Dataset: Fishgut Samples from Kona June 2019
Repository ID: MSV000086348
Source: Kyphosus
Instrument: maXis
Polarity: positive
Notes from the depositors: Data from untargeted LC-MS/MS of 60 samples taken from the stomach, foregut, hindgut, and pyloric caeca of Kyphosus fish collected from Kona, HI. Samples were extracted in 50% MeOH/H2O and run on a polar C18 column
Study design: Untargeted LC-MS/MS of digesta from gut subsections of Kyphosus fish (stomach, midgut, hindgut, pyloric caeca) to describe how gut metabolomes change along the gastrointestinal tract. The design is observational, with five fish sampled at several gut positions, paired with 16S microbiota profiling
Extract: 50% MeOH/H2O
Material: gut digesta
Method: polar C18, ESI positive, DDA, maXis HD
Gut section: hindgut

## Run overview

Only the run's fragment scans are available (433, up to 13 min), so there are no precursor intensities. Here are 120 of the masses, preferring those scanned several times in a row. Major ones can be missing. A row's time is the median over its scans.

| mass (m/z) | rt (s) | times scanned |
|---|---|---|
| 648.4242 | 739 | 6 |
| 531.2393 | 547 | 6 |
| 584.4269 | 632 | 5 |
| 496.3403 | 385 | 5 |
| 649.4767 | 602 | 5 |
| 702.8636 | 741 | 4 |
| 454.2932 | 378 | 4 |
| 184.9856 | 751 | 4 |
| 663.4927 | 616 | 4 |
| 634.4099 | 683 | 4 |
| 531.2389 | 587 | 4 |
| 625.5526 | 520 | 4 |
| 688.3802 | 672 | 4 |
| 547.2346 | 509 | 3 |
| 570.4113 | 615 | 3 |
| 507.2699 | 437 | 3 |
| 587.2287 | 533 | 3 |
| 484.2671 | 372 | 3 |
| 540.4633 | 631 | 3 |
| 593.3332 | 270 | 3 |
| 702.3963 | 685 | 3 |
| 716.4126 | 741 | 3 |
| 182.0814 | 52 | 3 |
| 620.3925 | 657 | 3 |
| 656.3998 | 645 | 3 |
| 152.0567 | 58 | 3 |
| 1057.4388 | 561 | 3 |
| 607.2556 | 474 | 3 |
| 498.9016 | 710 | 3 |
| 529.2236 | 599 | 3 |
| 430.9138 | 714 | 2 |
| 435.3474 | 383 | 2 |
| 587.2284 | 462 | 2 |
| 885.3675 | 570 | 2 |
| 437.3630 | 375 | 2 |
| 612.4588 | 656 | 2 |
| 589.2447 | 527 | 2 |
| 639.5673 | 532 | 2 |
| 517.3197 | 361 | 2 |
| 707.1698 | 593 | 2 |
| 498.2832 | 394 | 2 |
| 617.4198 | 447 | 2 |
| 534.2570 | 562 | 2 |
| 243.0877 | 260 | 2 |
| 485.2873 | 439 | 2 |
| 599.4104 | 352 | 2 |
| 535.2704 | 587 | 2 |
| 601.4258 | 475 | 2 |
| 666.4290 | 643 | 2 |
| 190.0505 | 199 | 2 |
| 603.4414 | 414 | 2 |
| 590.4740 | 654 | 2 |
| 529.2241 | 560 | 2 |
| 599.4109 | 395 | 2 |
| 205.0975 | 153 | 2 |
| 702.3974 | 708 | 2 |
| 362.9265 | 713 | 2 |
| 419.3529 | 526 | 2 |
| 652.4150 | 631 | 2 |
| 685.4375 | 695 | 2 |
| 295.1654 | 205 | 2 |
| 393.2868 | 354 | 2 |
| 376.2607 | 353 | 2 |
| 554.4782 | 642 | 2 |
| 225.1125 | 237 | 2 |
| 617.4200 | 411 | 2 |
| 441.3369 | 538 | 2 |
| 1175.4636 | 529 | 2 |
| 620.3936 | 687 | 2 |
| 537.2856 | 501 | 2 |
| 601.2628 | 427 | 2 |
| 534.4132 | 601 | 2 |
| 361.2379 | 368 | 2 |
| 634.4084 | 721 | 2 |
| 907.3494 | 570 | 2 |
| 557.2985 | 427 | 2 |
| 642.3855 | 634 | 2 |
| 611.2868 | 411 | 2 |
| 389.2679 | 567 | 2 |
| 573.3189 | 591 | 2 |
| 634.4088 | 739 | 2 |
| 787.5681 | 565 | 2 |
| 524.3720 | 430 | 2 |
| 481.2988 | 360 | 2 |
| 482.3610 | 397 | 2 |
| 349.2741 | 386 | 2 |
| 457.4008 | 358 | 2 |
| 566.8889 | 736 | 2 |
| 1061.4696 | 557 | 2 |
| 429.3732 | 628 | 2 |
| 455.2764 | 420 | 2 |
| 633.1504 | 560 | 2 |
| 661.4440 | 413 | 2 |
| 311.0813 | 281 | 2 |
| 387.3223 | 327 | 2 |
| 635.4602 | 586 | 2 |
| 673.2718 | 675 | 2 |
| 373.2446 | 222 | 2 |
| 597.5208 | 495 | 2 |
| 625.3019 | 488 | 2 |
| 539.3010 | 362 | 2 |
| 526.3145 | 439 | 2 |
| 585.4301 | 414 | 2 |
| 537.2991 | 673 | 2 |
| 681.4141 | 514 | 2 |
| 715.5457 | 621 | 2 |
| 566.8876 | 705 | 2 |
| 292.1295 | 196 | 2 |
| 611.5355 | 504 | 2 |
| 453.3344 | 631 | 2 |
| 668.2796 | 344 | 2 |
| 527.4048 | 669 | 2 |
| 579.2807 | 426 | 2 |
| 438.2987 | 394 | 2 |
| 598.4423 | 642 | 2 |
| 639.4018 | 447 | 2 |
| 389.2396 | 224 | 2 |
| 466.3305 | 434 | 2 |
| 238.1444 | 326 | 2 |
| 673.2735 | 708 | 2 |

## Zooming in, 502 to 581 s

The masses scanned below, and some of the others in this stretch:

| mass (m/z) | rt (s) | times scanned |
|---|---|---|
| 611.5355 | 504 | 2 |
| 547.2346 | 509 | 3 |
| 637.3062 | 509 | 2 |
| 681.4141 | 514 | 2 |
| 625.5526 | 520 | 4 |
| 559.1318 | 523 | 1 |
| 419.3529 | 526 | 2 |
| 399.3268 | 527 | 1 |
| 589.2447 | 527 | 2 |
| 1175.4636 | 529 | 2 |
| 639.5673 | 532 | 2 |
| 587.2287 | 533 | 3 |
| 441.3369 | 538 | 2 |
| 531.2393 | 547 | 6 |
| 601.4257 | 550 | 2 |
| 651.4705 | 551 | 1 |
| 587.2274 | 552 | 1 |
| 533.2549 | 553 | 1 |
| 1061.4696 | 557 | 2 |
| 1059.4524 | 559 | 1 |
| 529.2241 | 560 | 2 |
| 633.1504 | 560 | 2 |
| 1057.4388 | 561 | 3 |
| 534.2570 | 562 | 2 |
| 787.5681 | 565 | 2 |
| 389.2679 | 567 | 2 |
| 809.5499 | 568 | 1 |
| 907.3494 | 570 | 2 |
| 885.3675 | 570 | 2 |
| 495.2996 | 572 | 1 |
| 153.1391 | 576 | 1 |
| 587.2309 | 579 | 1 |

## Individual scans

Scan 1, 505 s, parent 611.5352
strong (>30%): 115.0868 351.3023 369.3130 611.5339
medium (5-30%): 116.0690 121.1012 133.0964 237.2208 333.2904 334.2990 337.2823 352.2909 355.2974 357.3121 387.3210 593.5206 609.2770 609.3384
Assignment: Ion C36H71N2O5+, likely [M+H]+ of C36H70N2O5; structure open.

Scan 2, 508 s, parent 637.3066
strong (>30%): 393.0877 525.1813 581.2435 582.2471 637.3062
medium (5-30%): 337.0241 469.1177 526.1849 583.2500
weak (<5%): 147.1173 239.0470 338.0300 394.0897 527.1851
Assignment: Best ion formula, uncertain: C33H51O8P2+.
Peak formulas, by exact mass:
- 147.1173 = C11H15+
- 337.0241 = C11H15O8P2+
- 393.0877 = C15H23O8P2+
- 469.1177 = C21H27O8P2+
- 525.1813 = C25H35O8P2+
- 581.2435 = C29H43O8P2+ (C4H8 lost)
- 637.3062 = C33H51O8P2+ precursor
Candidates for C33H50O8P2 [M+H]+, with the chance of each:
- CC(C)(C)c1ccc(OP2(=O)OCC3(CO2)COP(=O)(Oc2ccc(C(C)(C)C)cc2C(C)(C)C)OC3)c(C(C)(C)C)c1: 0.47
- something else: 0.53

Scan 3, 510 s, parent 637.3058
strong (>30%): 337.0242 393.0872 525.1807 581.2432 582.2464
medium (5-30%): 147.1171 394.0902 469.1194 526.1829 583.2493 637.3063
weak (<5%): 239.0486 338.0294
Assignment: Best ion formula, uncertain: C33H51O8P2+.
Peak formulas, by exact mass:
- 147.1171 = C11H15+
- 337.0242 = C11H15O8P2+
- 393.0872 = C15H23O8P2+
- 469.1194 = C21H27O8P2+
- 525.1807 = C25H35O8P2+
- 581.2432 = C29H43O8P2+ (C4H8 lost)
- 637.3063 = C33H51O8P2+ precursor
Candidates for C33H50O8P2 [M+H]+, with the chance of each:
- CC(C)(C)c1ccc(OP2(=O)OCC3(CO2)COP(=O)(Oc2ccc(C(C)(C)C)cc2C(C)(C)C)OC3)c(C(C)(C)C)c1: 0.47
- something else: 0.53

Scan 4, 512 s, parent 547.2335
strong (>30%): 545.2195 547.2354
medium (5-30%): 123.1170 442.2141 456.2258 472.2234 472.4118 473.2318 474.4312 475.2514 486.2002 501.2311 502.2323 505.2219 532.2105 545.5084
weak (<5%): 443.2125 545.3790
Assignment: Best ion formula, uncertain: C32H35O8+.

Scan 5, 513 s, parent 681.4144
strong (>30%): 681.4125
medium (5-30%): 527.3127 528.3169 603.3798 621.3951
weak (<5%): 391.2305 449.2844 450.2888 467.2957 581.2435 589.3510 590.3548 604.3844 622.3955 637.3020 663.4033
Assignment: [M+Na]+ of C42H58O6, probably Fucoxanthin, CC(=O)OC1CC(C)(C)C(=C=CC(C)=CC=CC(C)=CC=CC=C(C)C=CC=C(C)C(=O)CC23OC2(C)CC(O)CC3(C)C)C(C)(O)C1.
Peak formulas, by exact mass:
- 449.2844 = C33H37O+
- 450.2888 = C31H39NaO+•
- 467.2957 = C33H39O2+
- 527.3127 = C33H44NaO4+
- 603.3798 = C40H52NaO3+ (C2H6O3 lost)
- 621.3951 = C42H53O4+
- 663.4033 = C42H56NaO5+ (H2O lost)
- 681.4125 = C42H58NaO6+ precursor
Candidates for C42H58O6 [M+Na]+, with the chance of each:
- Fucoxanthin, CC(=O)OC1CC(C)(C)C(=C=CC(C)=CC=CC(C)=CC=CC=C(C)C=CC=C(C)C(=O)CC23OC2(C)CC(O)CC3(C)C)C(C)(O)C1: 0.79
- CC(=O)OC1CC(C)(C)C2(C=CC(C)=CC=CC(C)=CC=CC=C(C)C=CC=C(C)C(=O)CC34OC3(C)CC(O)CC4(C)C)OC2(C)C1: 0.03
- something else: 0.18

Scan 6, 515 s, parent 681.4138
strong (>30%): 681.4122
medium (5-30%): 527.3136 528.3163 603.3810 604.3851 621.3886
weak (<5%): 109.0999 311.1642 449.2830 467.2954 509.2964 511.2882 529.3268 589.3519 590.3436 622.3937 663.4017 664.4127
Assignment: [M+Na]+ of C42H58O6, probably Fucoxanthin, CC(=O)OC1CC(C)(C)C(=C=CC(C)=CC=CC(C)=CC=CC=C(C)C=CC=C(C)C(=O)CC23OC2(C)CC(O)CC3(C)C)C(C)(O)C1. Class: Prenol lipids.
Peak formulas, by exact mass:
- 311.1642 = C20H23O3+
- 467.2954 = C33H39O2+
- 527.3136 = C33H44NaO4+
- 603.3810 = C40H52NaO3+ (C2H6O3 lost)
- 663.4017 = C42H56NaO5+ (H2O lost)
- 681.4122 = C42H58NaO6+ precursor
Candidates for C42H58O6 [M+Na]+, with the chance of each:
- Fucoxanthin, CC(=O)OC1CC(C)(C)C(=C=CC(C)=CC=CC(C)=CC=CC=C(C)C=CC=C(C)C(=O)CC23OC2(C)CC(O)CC3(C)C)C(C)(O)C1: 0.81
- CC(=O)OC1CC(C)(C)C2(C=CC(C)=CC=CC(C)=CC=CC=C(C)C=CC=C(C)C(=O)CC34OC3(C)CC(O)CC4(C)C)OC2(C)C1: 0.03
- something else: 0.16

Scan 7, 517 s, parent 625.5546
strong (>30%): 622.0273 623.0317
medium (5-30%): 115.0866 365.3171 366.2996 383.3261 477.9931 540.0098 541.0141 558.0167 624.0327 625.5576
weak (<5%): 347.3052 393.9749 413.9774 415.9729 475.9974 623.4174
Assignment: The ion is C37H73N2O5+. Much of the strong signal is not assigned to this ion.

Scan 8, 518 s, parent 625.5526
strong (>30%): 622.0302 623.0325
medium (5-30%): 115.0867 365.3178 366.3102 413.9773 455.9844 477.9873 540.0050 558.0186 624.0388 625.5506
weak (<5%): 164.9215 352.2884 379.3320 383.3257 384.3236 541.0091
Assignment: The ion is C37H73N2O5+. Much of the strong signal is not assigned to this ion.

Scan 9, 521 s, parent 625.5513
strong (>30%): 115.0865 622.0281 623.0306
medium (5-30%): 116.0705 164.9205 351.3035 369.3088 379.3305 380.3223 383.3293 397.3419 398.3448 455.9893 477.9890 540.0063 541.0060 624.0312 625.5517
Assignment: The ion is C37H73N2O5+. Much of the strong signal is not assigned to this ion.

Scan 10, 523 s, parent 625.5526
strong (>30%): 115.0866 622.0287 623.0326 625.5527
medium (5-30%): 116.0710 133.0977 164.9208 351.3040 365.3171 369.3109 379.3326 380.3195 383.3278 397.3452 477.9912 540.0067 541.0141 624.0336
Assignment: Fragments with one fitting formula: 133.0977 C5H13N2O2+, 116.0710 C5H10NO2+, 115.0866 C5H11N2O+. Formula: undetermined. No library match.

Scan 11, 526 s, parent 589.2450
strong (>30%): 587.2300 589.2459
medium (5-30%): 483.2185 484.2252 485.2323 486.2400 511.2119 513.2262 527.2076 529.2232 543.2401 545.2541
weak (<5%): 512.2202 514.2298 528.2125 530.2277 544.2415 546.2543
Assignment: Best ion formula, uncertain: C35H33N4O5+.

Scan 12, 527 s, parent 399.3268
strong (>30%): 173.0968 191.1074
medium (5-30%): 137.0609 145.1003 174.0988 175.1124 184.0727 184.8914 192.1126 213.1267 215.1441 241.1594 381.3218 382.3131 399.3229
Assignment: Ion C27H43O2+, likely [M+H]+ of C27H42O2; structure open. Class: Steroids and steroid derivatives.
Peak formulas, by exact mass:
- 145.1003 = C11H13+
- 173.0968 = C12H13O+
- 175.1124 = C12H15O+
- 191.1074 = C12H15O2+
- 213.1267 = C15H17O+
- 241.1594 = C17H21O+
- 399.3229 = C27H43O2+ precursor
Candidates for C27H42O2 [M+H]+, with the chance of each:
- CC(C)CCCC(C)C1CCC2C3=C(CCC21C)C1(C)CCC(O)CC1=CC3=O: 0.44
- CC1=C(C=CC2=CCCC3(C)C2CCC3C(C)CCCC(C)C)CC(O)CC1=O: 0.06
- something else: 0.50

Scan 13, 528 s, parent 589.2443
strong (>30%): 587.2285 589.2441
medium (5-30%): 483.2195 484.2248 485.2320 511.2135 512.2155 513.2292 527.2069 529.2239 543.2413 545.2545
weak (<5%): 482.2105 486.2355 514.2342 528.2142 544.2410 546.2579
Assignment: Best ion formula, uncertain: C35H33N4O5+.

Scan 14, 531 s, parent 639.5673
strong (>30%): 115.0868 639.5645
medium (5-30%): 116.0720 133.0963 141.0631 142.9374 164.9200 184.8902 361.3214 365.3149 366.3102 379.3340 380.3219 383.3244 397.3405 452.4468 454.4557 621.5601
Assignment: The ion is C38H75N2O5+. A better scan would help confirm this.

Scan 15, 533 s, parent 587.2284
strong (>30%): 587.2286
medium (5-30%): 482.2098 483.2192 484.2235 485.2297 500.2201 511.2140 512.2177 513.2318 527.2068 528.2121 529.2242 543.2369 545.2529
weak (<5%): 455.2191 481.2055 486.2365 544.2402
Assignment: Mass differences fit CO2 to 543.2369, C2H4O2 to 527.2068. Formula: undetermined. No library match.

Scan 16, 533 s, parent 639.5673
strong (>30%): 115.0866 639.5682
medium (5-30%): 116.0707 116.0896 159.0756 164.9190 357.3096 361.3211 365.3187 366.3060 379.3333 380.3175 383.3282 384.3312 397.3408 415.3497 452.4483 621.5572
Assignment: Ion C38H75N2O5+, likely [M+H]+ of C38H74N2O5; structure open.
Peak formulas, by exact mass:
- 115.0866 = C5H11N2O+
- 116.0707 = C5H10NO2+
- 159.0756 = C6H11N2O3+
- 379.3333 = C23H43N2O2+
- 383.3282 = C22H43N2O3+
- 621.5572 = C38H73N2O4+ (H2O lost)
- 639.5682 = C38H75N2O5+ precursor
Candidates for C38H74N2O5 [M+H]+, with the chance of each:
- CCCCCCCCCCCCCCC(=O)OC(CCCCCCCCC)CCCCCCCC(=O)NC(CCCN)C(=O)O: 0.11
- CCCCCCCCCCCCCCCC(CC(=O)NC(CCCN)C(=O)O)OC(=O)CCCCCCCCCCCC(C)C (in silico): 0.04
- something else: 0.85

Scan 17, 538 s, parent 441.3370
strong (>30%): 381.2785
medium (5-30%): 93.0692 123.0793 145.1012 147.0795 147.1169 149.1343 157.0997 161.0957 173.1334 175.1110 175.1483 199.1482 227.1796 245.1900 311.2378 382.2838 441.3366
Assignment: Best ion formula, uncertain: C29H45O3+. A better scan would help confirm this.
Peak formulas, by exact mass:
- 93.0692 = C7H9+
- 145.1012 = C11H13+
- 147.0795 = C10H11O+
- 147.1169 = C11H15+
- 161.0957 = C11H13O+
- 173.1334 = C13H17+
- 175.1110 = C12H15O+
- 175.1483 = C13H19+
- 199.1482 = C15H19+
- 227.1796 = C17H23+
- 245.1900 = C17H25O+
- 311.2378 = C22H31O+
- 381.2785 = C26H37O2+ (C3H8O lost)
- 441.3366 = C29H45O3+ precursor

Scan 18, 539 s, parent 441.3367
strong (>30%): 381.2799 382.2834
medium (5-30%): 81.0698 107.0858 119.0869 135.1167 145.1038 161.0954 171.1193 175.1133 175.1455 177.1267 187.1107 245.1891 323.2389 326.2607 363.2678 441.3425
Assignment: Best ion formula, uncertain: C29H45O3+.
Peak formulas, by exact mass:
- 81.0698 = C6H9+
- 107.0858 = C8H11+
- 135.1167 = C10H15+
- 161.0954 = C11H13O+
- 177.1267 = C12H17O+
- 326.2607 = C23H34O+•
- 363.2678 = C26H35O+
- 381.2799 = C26H37O2+ (C3H8O lost)

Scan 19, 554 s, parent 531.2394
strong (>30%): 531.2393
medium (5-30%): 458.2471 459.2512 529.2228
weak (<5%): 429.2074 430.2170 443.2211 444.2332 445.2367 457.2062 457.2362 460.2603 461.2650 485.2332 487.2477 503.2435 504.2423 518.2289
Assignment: Best ion formula, uncertain: C33H31N4O3+.

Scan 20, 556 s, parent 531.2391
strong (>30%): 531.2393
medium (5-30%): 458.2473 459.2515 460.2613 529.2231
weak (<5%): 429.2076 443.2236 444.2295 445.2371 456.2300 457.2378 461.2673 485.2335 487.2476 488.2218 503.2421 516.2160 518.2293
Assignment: Best ion formula, uncertain: C33H31N4O3+.

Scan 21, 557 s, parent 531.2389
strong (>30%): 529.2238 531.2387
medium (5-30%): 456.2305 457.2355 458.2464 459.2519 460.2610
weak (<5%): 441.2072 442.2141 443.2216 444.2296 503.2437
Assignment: Candidate ion formulas, none certain: C33H31N4O3+ 0.19. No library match.

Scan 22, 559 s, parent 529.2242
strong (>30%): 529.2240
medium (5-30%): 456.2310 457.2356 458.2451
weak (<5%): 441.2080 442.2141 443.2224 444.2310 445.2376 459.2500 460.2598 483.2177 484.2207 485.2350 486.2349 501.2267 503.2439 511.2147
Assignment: Mass differences fit CO2 to 485.2350, C3H2O3 to 443.2224. Formula: undetermined. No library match.

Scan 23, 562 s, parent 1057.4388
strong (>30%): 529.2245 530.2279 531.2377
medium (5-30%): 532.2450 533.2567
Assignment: Best ion formula, uncertain: C66H57N8O6+. This ion alone may not settle the call. Much of the strong signal is not assigned to this ion.

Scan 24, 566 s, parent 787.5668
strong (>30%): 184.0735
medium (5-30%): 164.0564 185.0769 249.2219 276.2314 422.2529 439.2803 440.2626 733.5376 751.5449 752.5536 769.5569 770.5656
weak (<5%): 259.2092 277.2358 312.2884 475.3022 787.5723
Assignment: Mass differences fit H2O to 769.5569, 2 H2O to 751.5449. Fragments with one fitting formula: 164.0564 C6H6N5O+. Formula: undetermined. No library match.

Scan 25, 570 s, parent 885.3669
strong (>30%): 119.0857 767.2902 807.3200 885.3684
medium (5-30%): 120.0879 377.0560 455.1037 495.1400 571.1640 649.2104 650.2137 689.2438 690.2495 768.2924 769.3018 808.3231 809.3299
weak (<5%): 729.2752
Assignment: [M+H]+ of C53H58O8P2; best candidate, uncertain: CC(C)(c1ccccc1)c1ccc(OP2(=O)OCC3(CO2)COP(=O)(Oc2ccc(C(C)(C)c4ccccc4)cc2C(C)(C)c2ccccc2)OC3)c(C(C)(C)c2ccccc2)c1.
Peak formulas, by exact mass:
- 119.0857 = C9H11+
- 377.0560 = C14H19O8P2+
- 571.1640 = C29H33O8P2+
- 649.2104 = C35H39O8P2+
- 729.2752 = C41H47O8P2+
- 768.2924 = C51H46O3P2+•
- 769.3018 = C51H47O3P2+
- 807.3200 = C47H53O8P2+ (C6H6 lost)
- 885.3684 = C53H59O8P2+ precursor
Candidates for C53H58O8P2 [M+H]+, with the chance of each:
- CC(C)(c1ccccc1)c1ccc(OP2(=O)OCC3(CO2)COP(=O)(Oc2ccc(C(C)(C)c4ccccc4)cc2C(C)(C)c2ccccc2)OC3)c(C(C)(C)c2ccccc2)c1: 0.55
- something else: 0.45

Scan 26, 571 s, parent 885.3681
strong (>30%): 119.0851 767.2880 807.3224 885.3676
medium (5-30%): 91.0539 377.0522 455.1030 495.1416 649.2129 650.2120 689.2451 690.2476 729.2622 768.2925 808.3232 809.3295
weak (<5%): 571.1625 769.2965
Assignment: [M+H]+ of C53H58O8P2; best candidate, uncertain: CC(C)(c1ccccc1)c1ccc(OP2(=O)OCC3(CO2)COP(=O)(Oc2ccc(C(C)(C)c4ccccc4)cc2C(C)(C)c2ccccc2)OC3)c(C(C)(C)c2ccccc2)c1.
Peak formulas, by exact mass:
- 91.0539 = C7H7+
- 119.0851 = C9H11+
- 650.2120 = C42H36O3P2+•
- 767.2880 = C44H49O8P2+
- 807.3224 = C47H53O8P2+ (C6H6 lost)
- 885.3676 = C53H59O8P2+ precursor
Candidates for C53H58O8P2 [M+H]+, with the chance of each:
- CC(C)(c1ccccc1)c1ccc(OP2(=O)OCC3(CO2)COP(=O)(Oc2ccc(C(C)(C)c4ccccc4)cc2C(C)(C)c2ccccc2)OC3)c(C(C)(C)c2ccccc2)c1: 0.55
- something else: 0.45

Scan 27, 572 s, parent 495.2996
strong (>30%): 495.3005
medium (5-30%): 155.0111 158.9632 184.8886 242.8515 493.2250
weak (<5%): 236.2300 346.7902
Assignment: Best ion formula, uncertain: C33H39N2O2+. A better scan would help confirm this.

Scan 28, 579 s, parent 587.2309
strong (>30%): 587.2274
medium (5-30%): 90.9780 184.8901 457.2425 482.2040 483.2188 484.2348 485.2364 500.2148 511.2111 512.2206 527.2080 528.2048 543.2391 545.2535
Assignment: Best ion formula, uncertain: C35H31N4O5+.
Peak formulas, by exact mass:
- 483.2188 = C32H27N4O+
- 485.2364 = C34H31NO2+•
- 527.2080 = C33H27N4O3+ (C2H4O2 lost)
- 528.2048 = C34H28N2O4+•
- 543.2391 = C34H31N4O3+ (CO2 lost)
- 587.2274 = C35H31N4O5+ precursor
Candidates for C35H30N4O5 [M+H]+, with the chance of each:
- C=CC1=C(C)c2cc3[nH]c(cc4nc(c5c6[nH]c(cc1n2)c(C)c6C(O)=C5C(=O)OC)C(C=CC(=O)O)=C4C)c(C)c3C=C: 0.24
- C=CC1=C(C)c2cc3[nH]c(cc4nc(c5c6[nH]c(cc1n2)c(C)c6C(=O)C5C(=O)OC)C(C=CC1OO1)=C4C)c(C)c3C=C: 0.03
- something else: 0.73

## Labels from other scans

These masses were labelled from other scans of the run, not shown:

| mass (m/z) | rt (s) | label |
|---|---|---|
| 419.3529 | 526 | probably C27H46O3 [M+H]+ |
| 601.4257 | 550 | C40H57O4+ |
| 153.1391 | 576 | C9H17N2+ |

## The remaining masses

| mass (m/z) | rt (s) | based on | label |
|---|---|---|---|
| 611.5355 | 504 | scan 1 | probably C36H70N2O5 [M+H]+ |
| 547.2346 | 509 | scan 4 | tentatively C32H35O8+ |
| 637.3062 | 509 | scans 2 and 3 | tentatively C33H51O8P2+ |
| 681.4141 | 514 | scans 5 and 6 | likely Fucoxanthin, C42H58O6 [M+Na]+ |
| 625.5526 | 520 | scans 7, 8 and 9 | probably C37H73N2O5+ (the spectrum may be mixed) |
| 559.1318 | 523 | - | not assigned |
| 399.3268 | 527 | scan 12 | probably C27H42O2 [M+H]+ |
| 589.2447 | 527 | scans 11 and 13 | tentatively C35H33N4O5+ |
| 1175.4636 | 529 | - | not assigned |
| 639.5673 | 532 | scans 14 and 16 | probably C38H74N2O5 [M+H]+ |
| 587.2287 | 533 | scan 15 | not assigned |
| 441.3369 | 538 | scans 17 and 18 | tentatively C29H45O3+ |
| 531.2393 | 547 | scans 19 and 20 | tentatively C33H31N4O3+ |
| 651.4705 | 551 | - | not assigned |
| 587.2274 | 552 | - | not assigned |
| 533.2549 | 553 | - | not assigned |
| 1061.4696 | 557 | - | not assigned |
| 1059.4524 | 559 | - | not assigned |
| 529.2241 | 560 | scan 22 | not assigned |
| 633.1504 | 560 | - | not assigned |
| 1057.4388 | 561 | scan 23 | tentatively C66H57N8O6+ (the spectrum may be mixed) |
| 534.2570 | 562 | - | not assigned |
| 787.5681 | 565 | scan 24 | not assigned |
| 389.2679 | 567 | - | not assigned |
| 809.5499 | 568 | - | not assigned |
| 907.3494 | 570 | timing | probably [M+Na]+ of the molecule that gives 885.3675 (C53H58O8P2), usually a lab contaminant |
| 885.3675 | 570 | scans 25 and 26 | tentatively CC(C)(c1ccccc1)c1ccc(OP2(=O)OCC3(CO2)COP(=O)(Oc2ccc(C(C)(C)c4ccccc4)cc2C(C)(C)c2ccccc2)OC3)c(C(C)(C)c2ccccc2)c1, C53H58O8P2 [M+H]+, usually a lab contaminant |
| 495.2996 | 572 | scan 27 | tentatively C33H39N2O2+ |
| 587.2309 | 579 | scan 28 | tentatively C35H31N4O5+ |

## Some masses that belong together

- At 570 s, 2 masses probably come from one molecule, tentatively CC(C)(c1ccccc1)c1ccc(OP2(=O)OCC3(CO2)COP(=O)(Oc2ccc(C(C)(C)c4ccccc4)cc2C(C)(C)c2ccccc2)OC3)c(C(C)(C)c2ccccc2)c1 (C53H58O8P2), usually a lab contaminant: 885.3675 [M+H]+ and 907.3494 [M+Na]+.